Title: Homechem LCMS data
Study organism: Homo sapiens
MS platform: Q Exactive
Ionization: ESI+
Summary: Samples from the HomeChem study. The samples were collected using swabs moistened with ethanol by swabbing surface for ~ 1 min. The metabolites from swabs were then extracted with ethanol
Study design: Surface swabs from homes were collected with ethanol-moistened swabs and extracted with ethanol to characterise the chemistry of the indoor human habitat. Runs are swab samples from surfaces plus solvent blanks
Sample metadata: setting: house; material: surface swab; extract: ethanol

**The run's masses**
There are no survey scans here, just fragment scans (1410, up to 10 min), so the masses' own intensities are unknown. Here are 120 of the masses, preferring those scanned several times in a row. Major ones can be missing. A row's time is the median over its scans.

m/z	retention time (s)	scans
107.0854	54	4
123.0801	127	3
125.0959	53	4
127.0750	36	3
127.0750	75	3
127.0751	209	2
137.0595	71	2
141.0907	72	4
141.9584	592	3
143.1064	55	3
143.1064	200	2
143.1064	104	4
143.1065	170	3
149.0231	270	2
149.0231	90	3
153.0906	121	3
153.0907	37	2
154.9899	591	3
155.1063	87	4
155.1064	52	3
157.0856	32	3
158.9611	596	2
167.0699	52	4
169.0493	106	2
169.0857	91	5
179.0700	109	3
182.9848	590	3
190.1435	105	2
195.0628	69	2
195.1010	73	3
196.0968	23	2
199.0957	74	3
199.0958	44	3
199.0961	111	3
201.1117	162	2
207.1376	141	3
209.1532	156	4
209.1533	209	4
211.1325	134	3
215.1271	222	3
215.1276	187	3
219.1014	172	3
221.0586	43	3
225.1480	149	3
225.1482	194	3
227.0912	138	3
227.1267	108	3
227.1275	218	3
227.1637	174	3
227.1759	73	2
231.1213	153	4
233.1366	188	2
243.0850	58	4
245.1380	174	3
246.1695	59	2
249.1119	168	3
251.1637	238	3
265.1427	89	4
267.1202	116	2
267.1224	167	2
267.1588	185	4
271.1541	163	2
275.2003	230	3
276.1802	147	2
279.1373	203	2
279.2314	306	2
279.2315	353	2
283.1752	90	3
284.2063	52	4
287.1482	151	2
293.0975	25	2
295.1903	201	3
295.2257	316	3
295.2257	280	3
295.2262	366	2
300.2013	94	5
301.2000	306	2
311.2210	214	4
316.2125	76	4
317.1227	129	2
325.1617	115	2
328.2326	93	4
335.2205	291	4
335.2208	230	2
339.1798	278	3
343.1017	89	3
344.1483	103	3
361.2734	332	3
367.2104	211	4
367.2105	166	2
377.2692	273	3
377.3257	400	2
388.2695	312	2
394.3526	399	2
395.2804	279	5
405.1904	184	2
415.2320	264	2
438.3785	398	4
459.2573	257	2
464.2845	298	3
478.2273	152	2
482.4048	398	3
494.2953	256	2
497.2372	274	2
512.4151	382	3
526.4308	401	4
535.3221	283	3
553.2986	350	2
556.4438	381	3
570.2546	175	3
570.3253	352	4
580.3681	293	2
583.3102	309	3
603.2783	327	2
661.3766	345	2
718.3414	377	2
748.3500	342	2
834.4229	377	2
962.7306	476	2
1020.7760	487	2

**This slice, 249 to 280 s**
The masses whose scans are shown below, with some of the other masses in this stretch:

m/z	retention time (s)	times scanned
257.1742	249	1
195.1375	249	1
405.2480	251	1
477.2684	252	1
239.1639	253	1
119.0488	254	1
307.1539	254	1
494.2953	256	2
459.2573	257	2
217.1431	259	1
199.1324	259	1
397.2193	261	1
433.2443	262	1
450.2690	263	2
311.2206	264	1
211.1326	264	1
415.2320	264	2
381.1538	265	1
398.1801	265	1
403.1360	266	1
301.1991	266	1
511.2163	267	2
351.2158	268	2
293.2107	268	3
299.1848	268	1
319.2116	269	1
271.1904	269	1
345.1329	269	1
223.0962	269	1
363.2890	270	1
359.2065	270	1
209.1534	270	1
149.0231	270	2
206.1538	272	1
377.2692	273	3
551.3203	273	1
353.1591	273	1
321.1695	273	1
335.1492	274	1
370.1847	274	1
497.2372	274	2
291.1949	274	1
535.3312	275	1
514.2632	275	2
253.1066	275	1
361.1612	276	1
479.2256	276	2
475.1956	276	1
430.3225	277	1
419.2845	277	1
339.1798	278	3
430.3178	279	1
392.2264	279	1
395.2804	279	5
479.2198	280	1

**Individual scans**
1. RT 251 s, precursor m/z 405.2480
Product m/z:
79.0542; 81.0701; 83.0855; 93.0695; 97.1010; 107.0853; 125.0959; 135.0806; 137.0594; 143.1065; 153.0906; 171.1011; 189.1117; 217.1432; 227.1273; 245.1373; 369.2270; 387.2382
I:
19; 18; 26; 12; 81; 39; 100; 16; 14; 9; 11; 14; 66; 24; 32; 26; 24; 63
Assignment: Ion formula probably C20H37O8+.
Peak formulas, by exact mass:
- 79.0542 C6H7+
- 81.0701 C6H9+
- 83.0855 C6H11+
- 93.0695 C7H9+
- 97.1010 C7H13+
- 107.0853 C8H11+
- 125.0959 C8H13O+
- 135.0806 C9H11O+
- 137.0594 C8H9O2+
- 143.1065 C8H15O2+
- 153.0906 C9H13O2+
- 171.1011 C9H15O3+
- 189.1117 C9H17O4+
- 217.1432 C11H21O4+
- 227.1273 C12H19O4+
- 245.1373 C12H21O5+
- 369.2270 C20H33O6+
- 387.2382 C20H35O7+

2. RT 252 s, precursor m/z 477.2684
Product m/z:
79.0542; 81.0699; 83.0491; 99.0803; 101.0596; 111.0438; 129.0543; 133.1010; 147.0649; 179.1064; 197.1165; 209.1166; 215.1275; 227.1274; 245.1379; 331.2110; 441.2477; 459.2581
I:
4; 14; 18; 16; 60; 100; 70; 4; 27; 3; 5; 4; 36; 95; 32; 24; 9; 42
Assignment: The ion is C23H41O10+. (p = 0.98).
Peak formulas, by exact mass:
- 81.0699 C6H9+
- 83.0491 C5H7O+
- 99.0803 C6H11O+
- 101.0596 C5H9O2+
- 111.0438 C6H7O2+
- 129.0543 C6H9O3+
- 147.0649 C6H11O4+
- 197.1165 C11H17O3+
- 209.1166 C12H17O3+
- 215.1275 C11H19O4+
- 227.1274 C12H19O4+
- 245.1379 C12H21O5+
- 331.2110 C17H31O6+
- 441.2477 C23H37O8+
- 459.2581 C23H39O9+

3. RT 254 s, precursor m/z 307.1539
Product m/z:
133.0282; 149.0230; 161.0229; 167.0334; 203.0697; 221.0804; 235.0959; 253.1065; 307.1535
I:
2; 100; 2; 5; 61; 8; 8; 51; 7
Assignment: The ion is C17H23O5+. (p = 0.99). Class: Benzene and substituted derivatives.
Peak formulas, by exact mass:
- 149.0230 C8H5O3+
- 167.0334 C8H7O4+
- 203.0697 C12H11O3+
- 221.0804 C12H13O4+
- 235.0959 C13H15O4+
- 253.1065 C13H17O5+
- 307.1535 C17H23O5+ precursor

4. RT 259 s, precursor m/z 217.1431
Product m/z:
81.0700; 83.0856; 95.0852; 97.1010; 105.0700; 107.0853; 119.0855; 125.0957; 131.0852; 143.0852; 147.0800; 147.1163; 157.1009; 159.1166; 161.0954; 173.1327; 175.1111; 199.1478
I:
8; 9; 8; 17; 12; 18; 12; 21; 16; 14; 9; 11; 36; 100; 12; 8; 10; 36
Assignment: Ion C11H21O4+, likely [M+H]+ of C11H20O4; structure open.

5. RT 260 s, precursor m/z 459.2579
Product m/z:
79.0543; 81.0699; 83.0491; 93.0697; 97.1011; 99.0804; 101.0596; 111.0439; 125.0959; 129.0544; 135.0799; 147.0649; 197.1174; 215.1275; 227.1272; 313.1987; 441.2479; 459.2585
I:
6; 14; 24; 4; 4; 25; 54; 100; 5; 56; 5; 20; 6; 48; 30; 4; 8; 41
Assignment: The ion is C23H39O9+. (p = 0.93).
Peak formulas, by exact mass:
- 79.0543 C6H7+
- 81.0699 C6H9+
- 83.0491 C5H7O+
- 99.0804 C6H11O+
- 101.0596 C5H9O2+
- 111.0439 C6H7O2+
- 125.0959 C8H13O+
- 129.0544 C6H9O3+
- 135.0799 C9H11O+
- 147.0649 C6H11O4+
- 197.1174 C11H17O3+
- 215.1275 C11H19O4+
- 227.1272 C12H19O4+
- 441.2479 C23H37O8+
- 459.2585 C23H39O9+ precursor

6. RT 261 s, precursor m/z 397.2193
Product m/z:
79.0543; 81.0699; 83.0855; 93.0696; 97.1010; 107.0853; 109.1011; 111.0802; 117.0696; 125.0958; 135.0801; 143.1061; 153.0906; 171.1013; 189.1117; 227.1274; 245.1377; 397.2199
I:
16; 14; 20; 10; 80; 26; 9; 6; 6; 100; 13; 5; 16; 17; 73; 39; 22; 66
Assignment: Ion formula probably C19H34NaO7+. This ion alone may not settle the call. (p = 0.73).
Peak formulas, by exact mass:
- 79.0543 C6H7+
- 81.0699 C6H9+
- 83.0855 C6H11+
- 93.0696 C7H9+
- 97.1010 C7H13+
- 107.0853 C8H11+
- 109.1011 C8H13+
- 111.0802 C7H11O+
- 117.0696 C9H9+
- 125.0958 C8H13O+
- 135.0801 C9H11O+
- 143.1061 C8H15O2+
- 153.0906 C9H13O2+
- 171.1013 C9H15O3+
- 189.1117 C9H17O4+
- 227.1274 C12H19O4+
- 245.1377 C12H21O5+
- 397.2199 C19H34NaO7+ precursor

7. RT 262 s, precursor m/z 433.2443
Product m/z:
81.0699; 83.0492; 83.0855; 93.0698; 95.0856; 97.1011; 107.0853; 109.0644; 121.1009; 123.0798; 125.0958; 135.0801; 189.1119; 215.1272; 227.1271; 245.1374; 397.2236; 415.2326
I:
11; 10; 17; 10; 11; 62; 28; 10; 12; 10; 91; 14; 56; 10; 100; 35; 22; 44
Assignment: Probably not a sample metabolite as such: magnesium adduct ion, MgC18H39N3O5S+. (p = 0.54)

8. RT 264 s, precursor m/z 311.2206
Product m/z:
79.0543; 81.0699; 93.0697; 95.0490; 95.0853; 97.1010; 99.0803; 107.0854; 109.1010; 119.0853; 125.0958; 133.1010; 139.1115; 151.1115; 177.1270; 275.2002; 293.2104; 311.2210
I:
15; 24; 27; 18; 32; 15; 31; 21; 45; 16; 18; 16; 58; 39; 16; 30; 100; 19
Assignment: The ion is C18H31O4+. (p = 1.00).
Peak formulas, by exact mass:
- 79.0543 C6H7+
- 81.0699 C6H9+
- 93.0697 C7H9+
- 95.0490 C6H7O+
- 95.0853 C7H11+
- 97.1010 C7H13+
- 99.0803 C6H11O+
- 107.0854 C8H11+
- 109.1010 C8H13+
- 119.0853 C9H11+
- 125.0958 C8H13O+
- 133.1010 C10H13+
- 139.1115 C9H15O+
- 151.1115 C10H15O+
- 177.1270 C12H17O+
- 275.2002 C18H27O2+
- 293.2104 C18H29O3+
- 311.2210 C18H31O4+ precursor

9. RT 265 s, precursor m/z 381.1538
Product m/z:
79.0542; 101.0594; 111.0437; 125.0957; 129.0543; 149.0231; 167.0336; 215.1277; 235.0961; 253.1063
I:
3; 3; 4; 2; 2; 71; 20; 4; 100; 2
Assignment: Ion formula probably C19H25O8+. (p = 0.77).
Peak formulas, by exact mass:
- 149.0231 C8H5O3+
- 167.0336 C8H7O4+
- 215.1277 C11H19O4+
- 235.0961 C13H15O4+

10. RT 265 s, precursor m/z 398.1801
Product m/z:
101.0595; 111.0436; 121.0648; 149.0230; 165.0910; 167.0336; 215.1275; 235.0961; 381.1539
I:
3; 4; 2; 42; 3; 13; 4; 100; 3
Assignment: Ion C19H28NO8+, likely [M+NH4]+ of C19H24O8; structure open. (p = 0.86).
Peak formulas, by exact mass:
- 111.0436 C6H7O2+
- 149.0230 C8H5O3+
- 167.0336 C8H7O4+
- 235.0961 C13H15O4+

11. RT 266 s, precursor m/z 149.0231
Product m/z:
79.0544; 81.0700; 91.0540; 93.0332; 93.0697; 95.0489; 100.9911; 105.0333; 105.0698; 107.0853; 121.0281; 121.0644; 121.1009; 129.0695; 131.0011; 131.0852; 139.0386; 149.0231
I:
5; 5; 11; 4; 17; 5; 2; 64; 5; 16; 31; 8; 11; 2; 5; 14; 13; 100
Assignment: The ion is C8H5O3+. (p = 1.00).
Peak formulas, by exact mass:
- 93.0332 C6H5O+
- 105.0333 C7H5O+
- 121.0281 C7H5O2+
- 149.0231 C8H5O3+ precursor

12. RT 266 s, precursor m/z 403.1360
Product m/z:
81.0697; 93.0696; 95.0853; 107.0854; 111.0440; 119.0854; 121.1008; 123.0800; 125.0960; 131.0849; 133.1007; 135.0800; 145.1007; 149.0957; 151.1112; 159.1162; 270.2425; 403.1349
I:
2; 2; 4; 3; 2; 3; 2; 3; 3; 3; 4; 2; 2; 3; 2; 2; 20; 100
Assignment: Comes out with scan 10, and the two masses fit one molecule, C19H24O8, as [M+NH4]+ there and [M+Na]+ here. The ion is then C19H24NaO8+.
Peak formulas, by exact mass:
- 81.0697 C6H9+
- 93.0696 C7H9+
- 95.0853 C7H11+
- 107.0854 C8H11+
- 111.0440 C6H7O2+
- 119.0854 C9H11+
- 121.1008 C9H13+
- 123.0800 C8H11O+
- 125.0960 C8H13O+
- 131.0849 C10H11+
- 133.1007 C10H13+
- 135.0800 C9H11O+
- 145.1007 C11H13+
- 149.0957 C10H13O+
- 151.1112 C10H15O+
- 159.1162 C12H15+
- 403.1349 C19H24NaO8+ precursor

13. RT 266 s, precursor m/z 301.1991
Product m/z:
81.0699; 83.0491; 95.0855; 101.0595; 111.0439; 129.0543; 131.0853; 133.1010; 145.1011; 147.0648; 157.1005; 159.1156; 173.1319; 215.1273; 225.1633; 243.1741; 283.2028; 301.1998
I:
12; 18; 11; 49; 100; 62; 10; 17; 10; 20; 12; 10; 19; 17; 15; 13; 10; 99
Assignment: The ion is C16H29O5+. (p = 0.97).
Peak formulas, by exact mass:
- 81.0699 C6H9+
- 83.0491 C5H7O+
- 95.0855 C7H11+
- 101.0595 C5H9O2+
- 111.0439 C6H7O2+
- 129.0543 C6H9O3+
- 131.0853 C10H11+
- 133.1010 C10H13+
- 145.1011 C11H13+
- 147.0648 C6H11O4+
- 157.1005 C12H13+
- 159.1156 C12H15+
- 173.1319 C13H17+
- 215.1273 C11H19O4+
- 301.1998 C16H29O5+ precursor

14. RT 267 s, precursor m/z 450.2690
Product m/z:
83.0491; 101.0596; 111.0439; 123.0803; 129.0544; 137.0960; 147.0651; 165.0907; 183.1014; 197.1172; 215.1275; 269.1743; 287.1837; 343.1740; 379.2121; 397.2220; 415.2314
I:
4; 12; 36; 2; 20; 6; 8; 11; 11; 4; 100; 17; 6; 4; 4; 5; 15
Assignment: Ion C21H40NO9+, likely [M+NH4]+ of C21H36O9; structure open. (p = 0.96).
Peak formulas, by exact mass:
- 83.0491 C5H7O+
- 101.0596 C5H9O2+
- 111.0439 C6H7O2+
- 129.0544 C6H9O3+
- 137.0960 C9H13O+
- 147.0651 C6H11O4+
- 165.0907 C10H13O2+
- 183.1014 C10H15O3+
- 215.1275 C11H19O4+
- 269.1743 C15H25O4+
- 397.2220 C21H33O7+
- 415.2314 C21H35O8+

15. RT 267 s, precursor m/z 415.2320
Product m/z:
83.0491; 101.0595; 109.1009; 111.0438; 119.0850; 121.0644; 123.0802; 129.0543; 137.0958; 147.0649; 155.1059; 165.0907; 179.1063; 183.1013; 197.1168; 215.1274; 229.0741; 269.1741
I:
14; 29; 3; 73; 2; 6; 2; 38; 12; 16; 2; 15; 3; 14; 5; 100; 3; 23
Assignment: Comes out with scan 14, and together they fit one molecule, C21H36O9, as [M+NH4]+ there and [M+H-H2O]+ here. So this ion is probably C21H35O8+.
Peak formulas, by exact mass:
- 83.0491 C5H7O+
- 101.0595 C5H9O2+
- 111.0438 C6H7O2+
- 121.0644 C8H9O+
- 129.0543 C6H9O3+
- 137.0958 C9H13O+
- 147.0649 C6H11O4+
- 165.0907 C10H13O2+
- 183.1013 C10H15O3+
- 197.1168 C11H17O3+
- 215.1274 C11H19O4+
- 269.1741 C15H25O4+

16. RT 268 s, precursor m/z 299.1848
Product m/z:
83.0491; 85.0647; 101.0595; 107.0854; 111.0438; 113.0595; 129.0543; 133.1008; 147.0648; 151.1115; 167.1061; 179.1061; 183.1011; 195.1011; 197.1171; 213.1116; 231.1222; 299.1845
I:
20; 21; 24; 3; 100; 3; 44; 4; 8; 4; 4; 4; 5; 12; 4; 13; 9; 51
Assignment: The ion is C16H27O5+. (p = 0.97).
Peak formulas, by exact mass:
- 83.0491 C5H7O+
- 85.0647 C5H9O+
- 101.0595 C5H9O2+
- 111.0438 C6H7O2+
- 129.0543 C6H9O3+
- 147.0648 C6H11O4+
- 167.1061 C10H15O2+
- 179.1061 C11H15O2+
- 183.1011 C10H15O3+
- 195.1011 C11H15O3+
- 197.1171 C11H17O3+
- 213.1116 C11H17O4+
- 231.1222 C11H19O5+
- 299.1845 C16H27O5+ precursor

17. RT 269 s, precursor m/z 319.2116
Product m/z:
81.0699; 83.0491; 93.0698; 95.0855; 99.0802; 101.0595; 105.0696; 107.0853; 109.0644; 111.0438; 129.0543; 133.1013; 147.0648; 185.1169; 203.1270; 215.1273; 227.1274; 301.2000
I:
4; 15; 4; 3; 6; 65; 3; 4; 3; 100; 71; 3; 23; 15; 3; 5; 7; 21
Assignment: Ion C16H31O6+, likely [M+H]+ of C16H30O6; structure open. (p = 0.95). Class: Fatty Acyls.
Chance of each structure for C16H30O6 [M+H]+:
- bis(3-hydroxy-2,2-dimethylpropyl) hexanedioate, CC(C)(CO)COC(=O)CCCCC(=O)OCC(C)(C)CO 21%
- bis(5-hydroxypentyl) hexanedioate, O=C(CCCCC(=O)OCCCCCO)OCCCCCO 5%
- something else 74%
Peak formulas, by exact mass:
- 83.0491 C5H7O+
- 99.0802 C6H11O+
- 101.0595 C5H9O2+
- 111.0438 C6H7O2+
- 129.0543 C6H9O3+
- 147.0648 C6H11O4+
- 185.1169 C10H17O3+
- 215.1273 C11H19O4+
- 301.2000 C16H29O5+

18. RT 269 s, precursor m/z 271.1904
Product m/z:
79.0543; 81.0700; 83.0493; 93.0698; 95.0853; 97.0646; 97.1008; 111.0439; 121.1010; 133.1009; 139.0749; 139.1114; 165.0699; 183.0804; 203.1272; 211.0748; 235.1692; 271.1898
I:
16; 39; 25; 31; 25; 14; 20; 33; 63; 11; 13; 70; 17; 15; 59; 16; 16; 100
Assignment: The ion is C15H27O4+. (p = 1.00).
Chance of each structure for C15H26O4 [M+H]+:
- C=CCOC(=O)CCCCCCCCC(=O)OCC (in silico) 11%
- 12-oxo-12-prop-2-enoxydodecanoic acid, C=CCOC(=O)CCCCCCCCCCC(=O)O 5%
- something else 84%
Peak formulas, by exact mass:
- 79.0543 C6H7+
- 81.0700 C6H9+
- 83.0493 C5H7O+
- 93.0698 C7H9+
- 95.0853 C7H11+
- 97.0646 C6H9O+
- 97.1008 C7H13+
- 111.0439 C6H7O2+
- 121.1010 C9H13+
- 133.1009 C10H13+
- 139.0749 C8H11O2+
- 139.1114 C9H15O+
- 203.1272 C10H19O4+
- 235.1692 C15H23O2+
- 271.1898 C15H27O4+ precursor

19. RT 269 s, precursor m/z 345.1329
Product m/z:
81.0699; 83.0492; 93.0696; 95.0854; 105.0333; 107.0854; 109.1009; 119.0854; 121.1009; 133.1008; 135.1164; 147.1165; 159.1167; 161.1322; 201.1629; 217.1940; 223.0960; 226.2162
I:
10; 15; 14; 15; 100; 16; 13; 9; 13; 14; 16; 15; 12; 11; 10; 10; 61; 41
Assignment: Ion C19H21O6+, likely [M+H]+ of C19H20O6; structure open. (p = 0.94). Class: Benzene and substituted derivatives.
Chance of each structure for C19H20O6 [M+H]+:
- O=C(OCC(CO)(CO)COC(=O)c1ccccc1)c1ccccc1 29%
- something else 71%
Peak formulas, by exact mass:
- 81.0699 C6H9+
- 83.0492 C5H7O+
- 93.0696 C7H9+
- 95.0854 C7H11+
- 105.0333 C7H5O+
- 107.0854 C8H11+
- 109.1009 C8H13+
- 119.0854 C9H11+
- 121.1009 C9H13+
- 133.1008 C10H13+
- 135.1164 C10H15+
- 147.1165 C11H15+
- 159.1167 C12H15+
- 161.1322 C12H17+
- 223.0960 C12H15O4+

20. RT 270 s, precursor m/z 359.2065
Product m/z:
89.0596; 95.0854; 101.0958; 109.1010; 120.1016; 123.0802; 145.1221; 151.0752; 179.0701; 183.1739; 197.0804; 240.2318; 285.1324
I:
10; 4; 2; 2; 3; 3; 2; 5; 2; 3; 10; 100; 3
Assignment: The ion is C18H31O7+. A better scan would help confirm this. Some main peaks are unassigned, so the spectrum may be mixed.

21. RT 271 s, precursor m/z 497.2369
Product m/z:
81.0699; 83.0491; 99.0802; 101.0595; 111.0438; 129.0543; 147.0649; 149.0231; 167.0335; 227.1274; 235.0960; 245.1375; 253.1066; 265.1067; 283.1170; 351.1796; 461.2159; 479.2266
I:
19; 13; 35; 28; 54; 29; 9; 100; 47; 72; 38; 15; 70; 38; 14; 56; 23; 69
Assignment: The ion is C25H37O10+. (p = 0.96).
Peak formulas, by exact mass:
- 81.0699 C6H9+
- 83.0491 C5H7O+
- 99.0802 C6H11O+
- 101.0595 C5H9O2+
- 111.0438 C6H7O2+
- 129.0543 C6H9O3+
- 147.0649 C6H11O4+
- 149.0231 C8H5O3+
- 167.0335 C8H7O4+
- 227.1274 C12H19O4+
- 235.0960 C13H15O4+
- 245.1375 C12H21O5+
- 253.1066 C13H17O5+
- 265.1067 C14H17O5+
- 283.1170 C14H19O6+
- 351.1796 C19H27O6+
- 461.2159 C25H33O8+
- 479.2266 C25H35O9+

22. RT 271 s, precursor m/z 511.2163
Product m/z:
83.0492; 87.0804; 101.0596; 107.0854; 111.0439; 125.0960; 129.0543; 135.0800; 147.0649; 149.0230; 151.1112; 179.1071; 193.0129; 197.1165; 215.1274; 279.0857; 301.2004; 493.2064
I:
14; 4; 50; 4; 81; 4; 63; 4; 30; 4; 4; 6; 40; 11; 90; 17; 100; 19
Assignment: Ion formula probably C25H35O11+. (p = 0.83).
Peak formulas, by exact mass:
- 83.0492 C5H7O+
- 101.0596 C5H9O2+
- 107.0854 C8H11+
- 111.0439 C6H7O2+
- 129.0543 C6H9O3+
- 147.0649 C6H11O4+
- 149.0230 C8H5O3+
- 151.1112 C10H15O+
- 179.1071 C11H15O2+
- 193.0129 C9H5O5+
- 197.1165 C11H17O3+
- 215.1274 C11H19O4+
- 279.0857 C14H15O6+
- 301.2004 C16H29O5+
- 493.2064 C25H33O10+

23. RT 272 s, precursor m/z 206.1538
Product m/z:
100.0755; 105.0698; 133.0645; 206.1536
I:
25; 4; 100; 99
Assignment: Ion C13H20NO+, likely [M+H]+ of C13H19NO; structure open. (p = 0.99). Class: Benzene and substituted derivatives.
Peak formulas, by exact mass:
- 100.0755 C5H10NO+
- 133.0645 C9H9O+
- 206.1536 C13H20NO+ precursor

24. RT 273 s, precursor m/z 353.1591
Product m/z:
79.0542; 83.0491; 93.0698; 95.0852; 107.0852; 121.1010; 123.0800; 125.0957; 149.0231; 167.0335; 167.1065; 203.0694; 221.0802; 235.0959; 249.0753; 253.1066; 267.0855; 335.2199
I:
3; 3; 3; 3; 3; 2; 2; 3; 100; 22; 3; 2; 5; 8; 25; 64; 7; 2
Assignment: The ion is C18H25O7+. (p = 0.96).
Peak formulas, by exact mass:
- 149.0231 C8H5O3+
- 167.0335 C8H7O4+
- 221.0802 C12H13O4+
- 235.0959 C13H15O4+
- 249.0753 C13H13O5+
- 253.1066 C13H17O5+
- 267.0855 C13H15O6+

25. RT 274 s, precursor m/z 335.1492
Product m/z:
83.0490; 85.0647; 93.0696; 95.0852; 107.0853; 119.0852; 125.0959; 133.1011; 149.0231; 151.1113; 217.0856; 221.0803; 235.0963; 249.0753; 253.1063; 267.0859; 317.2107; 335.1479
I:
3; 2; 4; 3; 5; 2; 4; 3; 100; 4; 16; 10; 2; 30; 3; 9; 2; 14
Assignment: Ion formula probably C18H23O6+. This ion alone may not settle the call. (p = 0.66).
Peak formulas, by exact mass:
- 107.0853 C8H11+
- 149.0231 C8H5O3+
- 217.0856 C13H13O3+
- 221.0803 C12H13O4+
- 249.0753 C13H13O5+
- 267.0859 C13H15O6+
- 335.1479 C18H23O6+ precursor

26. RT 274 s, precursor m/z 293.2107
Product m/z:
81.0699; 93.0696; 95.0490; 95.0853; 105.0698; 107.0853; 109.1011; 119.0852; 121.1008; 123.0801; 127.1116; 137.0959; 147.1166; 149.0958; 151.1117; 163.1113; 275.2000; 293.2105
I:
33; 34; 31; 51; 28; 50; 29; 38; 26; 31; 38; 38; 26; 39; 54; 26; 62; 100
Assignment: The ion is C18H29O3+. (p = 1.00).
Peak formulas, by exact mass:
- 81.0699 C6H9+
- 93.0696 C7H9+
- 95.0490 C6H7O+
- 95.0853 C7H11+
- 105.0698 C8H9+
- 107.0853 C8H11+
- 109.1011 C8H13+
- 119.0852 C9H11+
- 121.1008 C9H13+
- 123.0801 C8H11O+
- 127.1116 C8H15O+
- 137.0959 C9H13O+
- 147.1166 C11H15+
- 149.0958 C10H13O+
- 151.1117 C10H15O+
- 163.1113 C11H15O+
- 275.2000 C18H27O2+
- 293.2105 C18H29O3+ precursor

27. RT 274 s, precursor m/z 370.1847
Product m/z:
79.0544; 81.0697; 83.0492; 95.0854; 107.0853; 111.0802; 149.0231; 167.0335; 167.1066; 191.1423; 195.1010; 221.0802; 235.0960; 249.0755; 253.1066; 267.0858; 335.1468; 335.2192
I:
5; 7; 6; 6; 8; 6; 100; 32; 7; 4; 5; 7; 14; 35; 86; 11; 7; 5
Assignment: Ion C18H28NO7+, likely [M+NH4]+ of C18H24O7; structure open. (p = 0.95). Class: Benzene and substituted derivatives.
Peak formulas, by exact mass:
- 79.0544 C6H7+
- 81.0697 C6H9+
- 83.0492 C5H7O+
- 95.0854 C7H11+
- 107.0853 C8H11+
- 111.0802 C7H11O+
- 149.0231 C8H5O3+
- 167.0335 C8H7O4+
- 167.1066 C10H15O2+
- 195.1010 C11H15O3+
- 221.0802 C12H13O4+
- 235.0960 C13H15O4+
- 253.1066 C13H17O5+
- 267.0858 C13H15O6+

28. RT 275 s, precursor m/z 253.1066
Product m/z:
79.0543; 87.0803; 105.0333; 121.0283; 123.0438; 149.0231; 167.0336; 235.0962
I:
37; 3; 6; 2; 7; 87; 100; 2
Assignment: The ion is C13H17O5+. (p = 1.00). Class: Benzene and substituted derivatives.
Peak formulas, by exact mass:
- 79.0543 C6H7+
- 105.0333 C7H5O+
- 123.0438 C7H7O2+
- 149.0231 C8H5O3+
- 167.0336 C8H7O4+

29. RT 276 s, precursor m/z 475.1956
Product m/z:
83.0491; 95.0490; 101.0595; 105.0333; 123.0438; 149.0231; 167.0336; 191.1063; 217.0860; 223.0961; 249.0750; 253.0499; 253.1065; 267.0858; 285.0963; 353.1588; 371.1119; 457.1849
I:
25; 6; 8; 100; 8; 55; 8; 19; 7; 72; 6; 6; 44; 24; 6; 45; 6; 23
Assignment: Ion formula probably C25H31O9+. (p = 0.78).
Peak formulas, by exact mass:
- 83.0491 C5H7O+
- 95.0490 C6H7O+
- 101.0595 C5H9O2+
- 105.0333 C7H5O+
- 123.0438 C7H7O2+
- 149.0231 C8H5O3+
- 167.0336 C8H7O4+
- 191.1063 C12H15O2+
- 217.0860 C13H13O3+
- 223.0961 C12H15O4+
- 249.0750 C13H13O5+
- 253.0499 C15H9O4+
- 253.1065 C13H17O5+
- 267.0858 C13H15O6+
- 285.0963 C13H17O7+
- 353.1588 C18H25O7+
- 371.1119 C20H19O7+
- 457.1849 C25H29O8+

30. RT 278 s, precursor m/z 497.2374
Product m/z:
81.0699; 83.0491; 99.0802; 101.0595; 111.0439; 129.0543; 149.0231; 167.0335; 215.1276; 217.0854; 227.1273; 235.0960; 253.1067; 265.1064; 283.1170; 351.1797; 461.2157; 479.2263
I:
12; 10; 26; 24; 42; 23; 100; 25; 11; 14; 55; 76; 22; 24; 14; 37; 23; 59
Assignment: The ion is C25H37O10+. (p = 0.96).
Peak formulas, by exact mass:
- 81.0699 C6H9+
- 83.0491 C5H7O+
- 99.0802 C6H11O+
- 101.0595 C5H9O2+
- 111.0439 C6H7O2+
- 129.0543 C6H9O3+
- 149.0231 C8H5O3+
- 167.0335 C8H7O4+
- 215.1276 C11H19O4+
- 217.0854 C13H13O3+
- 227.1273 C12H19O4+
- 235.0960 C13H15O4+
- 253.1067 C13H17O5+
- 265.1064 C14H17O5+
- 283.1170 C14H19O6+
- 351.1797 C19H27O6+
- 461.2157 C25H33O8+
- 479.2263 C25H35O9+

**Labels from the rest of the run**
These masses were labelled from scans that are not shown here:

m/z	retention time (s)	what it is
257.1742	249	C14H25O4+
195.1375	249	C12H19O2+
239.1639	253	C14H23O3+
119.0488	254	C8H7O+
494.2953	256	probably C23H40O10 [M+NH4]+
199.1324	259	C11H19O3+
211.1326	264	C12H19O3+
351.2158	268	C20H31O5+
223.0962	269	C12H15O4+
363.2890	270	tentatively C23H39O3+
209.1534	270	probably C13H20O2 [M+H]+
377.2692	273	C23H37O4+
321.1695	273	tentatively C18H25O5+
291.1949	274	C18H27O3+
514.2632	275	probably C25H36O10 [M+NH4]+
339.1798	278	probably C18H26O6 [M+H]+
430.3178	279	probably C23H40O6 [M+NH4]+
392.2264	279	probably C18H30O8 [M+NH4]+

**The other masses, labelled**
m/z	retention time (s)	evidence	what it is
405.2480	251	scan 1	tentatively C20H37O8+
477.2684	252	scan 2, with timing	probably [M+H]+ of the molecule that gives 494.2953 (C23H40O10)
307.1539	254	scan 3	C17H23O5+
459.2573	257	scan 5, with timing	probably [M+H-H2O]+ of the molecule that gives 494.2953 (C23H40O10)
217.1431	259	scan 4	probably C11H20O4 [M+H]+
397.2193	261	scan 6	tentatively C19H34NaO7+
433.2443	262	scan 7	probably a magnesium adduct ion
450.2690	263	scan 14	probably C21H36O9 [M+NH4]+
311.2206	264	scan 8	C18H31O4+
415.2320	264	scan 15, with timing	probably [M+H-H2O]+ of the molecule that gives 450.2690 (C21H36O9)
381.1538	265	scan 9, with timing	probably [M+H]+ of the molecule that gives 398.1801 (C19H24O8)
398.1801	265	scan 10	probably C19H24O8 [M+NH4]+
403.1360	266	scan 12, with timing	probably [M+Na]+ of the molecule that gives 398.1801 (C19H24O8)
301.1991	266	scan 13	C16H29O5+
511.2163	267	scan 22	tentatively C25H35O11+
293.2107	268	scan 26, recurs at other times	C18H29O3+ (perhaps background, or a peak's tail)
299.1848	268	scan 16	C16H27O5+
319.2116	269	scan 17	probably C16H30O6 [M+H]+
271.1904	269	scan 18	C15H27O4+
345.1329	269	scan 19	probably C19H20O6 [M+H]+
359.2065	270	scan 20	probably C18H31O7+ (the spectrum may be mixed)
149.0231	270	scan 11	C8H5O3+
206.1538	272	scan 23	probably C13H19NO [M+H]+
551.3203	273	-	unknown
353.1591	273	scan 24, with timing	probably [M+H]+ of the molecule that gives 370.1847 (C18H24O7)
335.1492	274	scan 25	tentatively C18H23O6+
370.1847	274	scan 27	probably C18H24O7 [M+NH4]+
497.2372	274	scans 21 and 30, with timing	probably [M+H]+ of the molecule that gives 514.2632 (C25H36O10)
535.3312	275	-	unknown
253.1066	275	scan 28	C13H17O5+
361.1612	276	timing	probably [M+Na]+ of the molecule that gives 339.1798 (C18H26O6)
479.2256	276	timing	probably [M+H-H2O]+ of the molecule that gives 514.2632 (C25H36O10)
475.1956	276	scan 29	tentatively C25H31O9+
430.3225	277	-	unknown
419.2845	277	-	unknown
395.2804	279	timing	probably [M+H-H2O]+ of the molecule that gives 430.3178 (C23H40O6)
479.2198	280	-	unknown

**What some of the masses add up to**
- At 256 s, 3 masses probably come from one molecule, C23H40O10: 494.2953 [M+NH4]+, 477.2684 [M+H]+ and 459.2573 [M+H-H2O]+.
- At 263 s, 2 masses probably come from one molecule, C21H36O9: 450.2690 [M+NH4]+ and 415.2320 [M+H-H2O]+.
- At 265 s, 3 masses probably come from one molecule, C19H24O8: 398.1801 [M+NH4]+, 381.1538 [M+H]+ and 403.1360 [M+Na]+.
- At 274 s, 2 masses probably come from one molecule, C18H24O7: 370.1847 [M+NH4]+ and 353.1591 [M+H]+.
- At 275 s, 3 masses probably come from one molecule, C25H36O10: 514.2632 [M+NH4]+, 497.2372 [M+H]+ and 479.2256 [M+H-H2O]+.
- At 278 s, 2 masses probably come from one molecule, C18H26O6: 339.1798 [M+H]+ and 361.1612 [M+Na]+.
- At 279 s, 2 masses probably come from one molecule, C23H40O6: 430.3178 [M+NH4]+ and 395.2804 [M+H-H2O]+.